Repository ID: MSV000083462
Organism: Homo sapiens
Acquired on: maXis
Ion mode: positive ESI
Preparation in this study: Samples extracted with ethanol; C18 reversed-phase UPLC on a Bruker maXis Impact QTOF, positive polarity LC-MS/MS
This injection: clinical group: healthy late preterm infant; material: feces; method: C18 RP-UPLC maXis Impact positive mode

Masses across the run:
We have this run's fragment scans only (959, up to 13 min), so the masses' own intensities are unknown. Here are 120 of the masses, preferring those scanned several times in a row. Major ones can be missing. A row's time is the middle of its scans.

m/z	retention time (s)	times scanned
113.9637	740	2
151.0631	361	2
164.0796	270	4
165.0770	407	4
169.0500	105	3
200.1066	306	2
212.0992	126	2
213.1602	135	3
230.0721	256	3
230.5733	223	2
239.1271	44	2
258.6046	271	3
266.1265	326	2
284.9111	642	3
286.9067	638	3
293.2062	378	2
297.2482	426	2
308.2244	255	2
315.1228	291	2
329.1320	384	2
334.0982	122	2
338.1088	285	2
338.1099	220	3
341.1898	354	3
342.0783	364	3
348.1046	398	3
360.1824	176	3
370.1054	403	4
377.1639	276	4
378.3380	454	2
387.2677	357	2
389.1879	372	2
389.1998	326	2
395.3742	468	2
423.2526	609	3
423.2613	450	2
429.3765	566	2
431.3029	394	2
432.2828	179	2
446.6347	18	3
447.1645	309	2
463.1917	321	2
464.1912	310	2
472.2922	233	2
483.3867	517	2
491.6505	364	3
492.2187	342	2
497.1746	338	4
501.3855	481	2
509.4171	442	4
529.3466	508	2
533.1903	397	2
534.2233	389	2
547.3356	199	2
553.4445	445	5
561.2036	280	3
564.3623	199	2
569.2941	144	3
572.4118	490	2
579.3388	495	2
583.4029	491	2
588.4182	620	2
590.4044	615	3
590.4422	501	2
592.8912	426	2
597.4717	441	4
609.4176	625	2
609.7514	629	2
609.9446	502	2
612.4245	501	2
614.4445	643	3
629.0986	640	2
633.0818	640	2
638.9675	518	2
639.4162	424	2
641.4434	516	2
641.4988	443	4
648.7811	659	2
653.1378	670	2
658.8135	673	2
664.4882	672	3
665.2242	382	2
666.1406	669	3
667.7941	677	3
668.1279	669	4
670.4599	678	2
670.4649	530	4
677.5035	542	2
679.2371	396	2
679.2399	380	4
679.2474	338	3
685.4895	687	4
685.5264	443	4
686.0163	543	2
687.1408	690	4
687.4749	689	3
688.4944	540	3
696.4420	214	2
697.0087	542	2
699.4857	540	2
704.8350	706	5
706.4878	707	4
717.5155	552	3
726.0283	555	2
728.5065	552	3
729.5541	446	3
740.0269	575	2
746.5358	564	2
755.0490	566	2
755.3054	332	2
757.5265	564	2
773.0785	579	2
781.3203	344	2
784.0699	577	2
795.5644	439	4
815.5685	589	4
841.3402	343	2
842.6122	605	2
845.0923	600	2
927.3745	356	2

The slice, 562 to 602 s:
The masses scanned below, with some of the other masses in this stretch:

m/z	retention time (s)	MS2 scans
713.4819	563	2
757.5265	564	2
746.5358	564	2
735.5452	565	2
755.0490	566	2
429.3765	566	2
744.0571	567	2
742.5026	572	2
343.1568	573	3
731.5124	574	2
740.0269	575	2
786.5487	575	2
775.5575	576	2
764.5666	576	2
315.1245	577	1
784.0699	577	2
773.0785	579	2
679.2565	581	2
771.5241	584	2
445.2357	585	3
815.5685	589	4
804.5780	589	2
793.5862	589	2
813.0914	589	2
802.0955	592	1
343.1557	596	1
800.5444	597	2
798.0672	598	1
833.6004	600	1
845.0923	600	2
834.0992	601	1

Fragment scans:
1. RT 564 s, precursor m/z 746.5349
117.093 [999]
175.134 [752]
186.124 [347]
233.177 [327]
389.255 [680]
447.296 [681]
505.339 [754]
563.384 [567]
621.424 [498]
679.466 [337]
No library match. No confident formula.

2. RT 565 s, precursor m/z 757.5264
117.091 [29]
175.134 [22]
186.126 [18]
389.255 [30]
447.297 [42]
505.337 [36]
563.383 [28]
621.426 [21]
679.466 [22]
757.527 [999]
Best ion formula, uncertain: C42H75N2NaO6P+. This ion alone may not settle the call. Estimated probability 0.89.
Peak assignments: 757.527 C42H75N2NaO6P+ (precursor) | 186.126 C11H17NNa+ | 175.134 C9H19O3+ | 117.091 C6H13O2+

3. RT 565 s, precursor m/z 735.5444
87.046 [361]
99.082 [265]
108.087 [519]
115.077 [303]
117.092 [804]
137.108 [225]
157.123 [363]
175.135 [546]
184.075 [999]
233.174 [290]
Best ion formula, uncertain: C42H76N2O6P+. This scan alone may not settle the call. Estimated probability 0.85.
Peak assignments: 157.123 C9H17O2+ | 117.092 C6H13O2+ | 115.077 C6H11O2+ | 99.082 C6H11O+ | 87.046 C4H7O2+

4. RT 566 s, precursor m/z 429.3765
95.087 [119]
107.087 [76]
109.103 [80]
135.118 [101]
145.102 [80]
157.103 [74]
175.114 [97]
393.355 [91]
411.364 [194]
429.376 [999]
Likely formula C29H48O2 ([M+H]+, ion C29H49O2+). Estimated probability 0.80. Class: Steroids and steroid derivatives.
Peak assignments: 429.376 C29H49O2+ (precursor) | 411.364 C29H47O+ loss of H2O | 393.355 C29H45+ loss of 2 H2O | 175.114 C12H15O+ | 157.103 C12H13+ | 145.102 C11H13+ | 135.118 C10H15+ | 107.087 C8H11+ | 95.087 C7H11+

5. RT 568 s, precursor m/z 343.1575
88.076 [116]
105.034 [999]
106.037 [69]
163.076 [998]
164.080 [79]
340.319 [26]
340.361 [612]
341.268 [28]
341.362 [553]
[M+H]+ of C20H22O5; probably Di(propylene glycol) dibenzoate, CC(COCC(C)OC(=O)c1ccccc1)OC(=O)c1ccccc1 or a near isomer. Estimated probability 0.87. Class: Benzene and substituted derivatives. This scan alone may not settle the call.
Candidates for C20H22O5 [M+H]+, with the chance of each: Di(propylene glycol) dibenzoate, CC(COCC(C)OC(=O)c1ccccc1)OC(=O)c1ccccc1 (0.40) | 2-(2-benzoyloxypropoxy)propyl benzoate, CC(COC(=O)c1ccccc1)OCC(C)OC(=O)c1ccccc1 (0.11) | 2-(1-benzoyloxypropan-2-yloxy)propyl benzoate, CC(COC(=O)c1ccccc1)OC(C)COC(=O)c1ccccc1 (0.05) | 3-(3-benzoyloxypropoxy)propyl benzoate, O=C(OCCCOCCCOC(=O)c1ccccc1)c1ccccc1 (0.05) | something else (0.39)
Peak assignments: 163.076 C10H11O2+ loss of C10H12O3 | 105.034 C7H5O+

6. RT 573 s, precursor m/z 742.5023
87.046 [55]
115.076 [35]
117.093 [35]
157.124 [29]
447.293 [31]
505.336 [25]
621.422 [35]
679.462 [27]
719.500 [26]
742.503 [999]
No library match. No confident formula. Low-mass fragments fit 117.093 C6H13O2+, 87.046 C4H7O2+.

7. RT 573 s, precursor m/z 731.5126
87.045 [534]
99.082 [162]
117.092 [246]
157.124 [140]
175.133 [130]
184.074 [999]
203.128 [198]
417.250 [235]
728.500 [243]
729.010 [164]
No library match. No confident formula. Low-mass fragments fit 99.082 C6H11O+, 87.045 C4H7O2+.

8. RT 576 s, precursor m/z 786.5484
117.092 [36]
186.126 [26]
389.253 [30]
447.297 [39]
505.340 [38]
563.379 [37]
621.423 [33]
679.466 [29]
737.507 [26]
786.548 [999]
Best ion formula, uncertain: C44H78NNaO7P+. This ion alone may not settle the call. Estimated probability 0.72.
Peak assignments: 786.548 C44H78NNaO7P+ (precursor) | 117.092 C6H13O2+

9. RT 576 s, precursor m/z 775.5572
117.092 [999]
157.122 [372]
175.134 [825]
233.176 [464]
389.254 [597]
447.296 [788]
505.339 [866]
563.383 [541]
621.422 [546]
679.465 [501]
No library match. No confident formula.

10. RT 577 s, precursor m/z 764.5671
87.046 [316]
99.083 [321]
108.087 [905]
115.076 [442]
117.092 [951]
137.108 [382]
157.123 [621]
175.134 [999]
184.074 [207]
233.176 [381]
Tentatively the lipid PC O-36:6 (C44H78NO7P, [M+H]+). This scan alone may not settle the call. Estimated probability 0.54.
Peak assignments: 233.176 C12H25O4+ | 184.074 C5H15NO4P+ | 175.134 C9H19O3+ | 157.123 C9H17O2+ | 117.092 C6H13O2+ | 115.076 C6H11O2+ | 87.046 C4H7O2+

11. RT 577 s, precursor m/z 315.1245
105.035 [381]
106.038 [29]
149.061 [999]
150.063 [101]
[M+H]+ of C18H18O5; probably Diethylene glycol dibenzoate, O=C(OCCOCCOC(=O)c1ccccc1)c1ccccc1 or a near isomer. Estimated probability 0.89.
Candidates for C18H18O5 [M+H]+, with the chance of each: Diethylene glycol dibenzoate, O=C(OCCOCCOC(=O)c1ccccc1)c1ccccc1 (0.45) | something else (0.55)
Peak assignments: 149.061 C9H9O2+ loss of C9H10O3 | 105.035 C7H5O+

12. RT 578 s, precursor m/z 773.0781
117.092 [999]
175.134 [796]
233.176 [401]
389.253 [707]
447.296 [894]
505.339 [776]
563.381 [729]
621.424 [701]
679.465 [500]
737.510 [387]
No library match. No confident formula.

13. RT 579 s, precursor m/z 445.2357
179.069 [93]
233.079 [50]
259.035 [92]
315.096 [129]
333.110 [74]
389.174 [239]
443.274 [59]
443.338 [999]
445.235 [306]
Best ion formula, uncertain: C20H39NaO7P+. This scan alone may not settle the call. Some main peaks are unassigned, so the spectrum may be mixed.

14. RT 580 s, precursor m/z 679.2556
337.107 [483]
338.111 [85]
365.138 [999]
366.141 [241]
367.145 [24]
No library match. Candidate ion formulas, none certain: C33H43O15+, score 0.17; C40H39O10+, score 0.11; C28H43N2O17+, score 0.09.

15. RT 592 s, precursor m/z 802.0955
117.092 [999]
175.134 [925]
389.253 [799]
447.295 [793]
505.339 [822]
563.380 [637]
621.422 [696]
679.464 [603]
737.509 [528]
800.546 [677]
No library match. No confident formula.

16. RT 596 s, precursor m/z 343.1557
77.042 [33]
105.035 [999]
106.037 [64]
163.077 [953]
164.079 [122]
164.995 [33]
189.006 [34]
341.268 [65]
[M+H]+ of C20H22O5; best candidate, uncertain: Di(propylene glycol) dibenzoate, CC(COCC(C)OC(=O)c1ccccc1)OC(=O)c1ccccc1. Estimated probability 0.60. Class: Benzene and substituted derivatives.
Candidates for C20H22O5 [M+H]+, with the chance of each: Di(propylene glycol) dibenzoate, CC(COCC(C)OC(=O)c1ccccc1)OC(=O)c1ccccc1 (0.60) | 2-(2-benzoyloxypropoxy)propyl benzoate, CC(COC(=O)c1ccccc1)OCC(C)OC(=O)c1ccccc1 (0.11) | 3-(3-benzoyloxypropoxy)propyl benzoate, O=C(OCCCOCCCOC(=O)c1ccccc1)c1ccccc1 (0.10) | 2-(1-benzoyloxypropan-2-yloxy)propyl benzoate, CC(COC(=O)c1ccccc1)OC(C)COC(=O)c1ccccc1 (0.09) | something else (0.10)
Peak assignments: 163.077 C10H11O2+ loss of C10H12O3 | 105.035 C7H5O+

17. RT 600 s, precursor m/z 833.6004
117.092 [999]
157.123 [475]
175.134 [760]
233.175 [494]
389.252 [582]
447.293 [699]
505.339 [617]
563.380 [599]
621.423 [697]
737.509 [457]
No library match. No confident formula.

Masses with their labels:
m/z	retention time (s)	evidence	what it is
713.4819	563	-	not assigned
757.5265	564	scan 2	tentatively C42H75N2NaO6P+
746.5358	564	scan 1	not assigned
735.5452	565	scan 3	tentatively C42H76N2O6P+
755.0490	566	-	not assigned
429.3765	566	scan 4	probably C29H48O2 [M+H]+
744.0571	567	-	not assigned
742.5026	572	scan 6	not assigned
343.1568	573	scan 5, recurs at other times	likely Di(propylene glycol) dibenzoate or an isomer, C20H22O5 [M+H]+, usually a lab contaminant (perhaps background, or a peak's tail)
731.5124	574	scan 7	not assigned
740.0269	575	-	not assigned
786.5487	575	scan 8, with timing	probably [M+Na]+ of the molecule that gives 764.5666 (tentatively PC O-36:6)
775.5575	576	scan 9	not assigned
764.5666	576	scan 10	tentatively PC O-36:6, C44H78NO7P [M+H]+
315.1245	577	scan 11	likely Diethylene glycol dibenzoate or an isomer, C18H18O5 [M+H]+, usually a lab contaminant
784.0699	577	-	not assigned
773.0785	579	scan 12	not assigned
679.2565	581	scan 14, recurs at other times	not assigned (perhaps background, or a peak's tail)
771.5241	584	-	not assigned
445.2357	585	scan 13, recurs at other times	tentatively C20H39NaO7P+ (the spectrum may be mixed) (perhaps background, or a peak's tail)
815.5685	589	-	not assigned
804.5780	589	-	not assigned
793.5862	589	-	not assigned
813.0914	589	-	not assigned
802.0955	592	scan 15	not assigned
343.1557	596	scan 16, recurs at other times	tentatively Di(propylene glycol) dibenzoate, C20H22O5 [M+H]+, usually a lab contaminant (perhaps background, or a peak's tail)
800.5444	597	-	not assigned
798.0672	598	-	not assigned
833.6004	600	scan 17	not assigned
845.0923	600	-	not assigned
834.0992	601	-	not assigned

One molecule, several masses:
- At 576 s, 2 masses probably come from one molecule, tentatively PC O-36:6 (C44H78NO7P): 764.5666 [M+H]+ and 786.5487 [M+Na]+.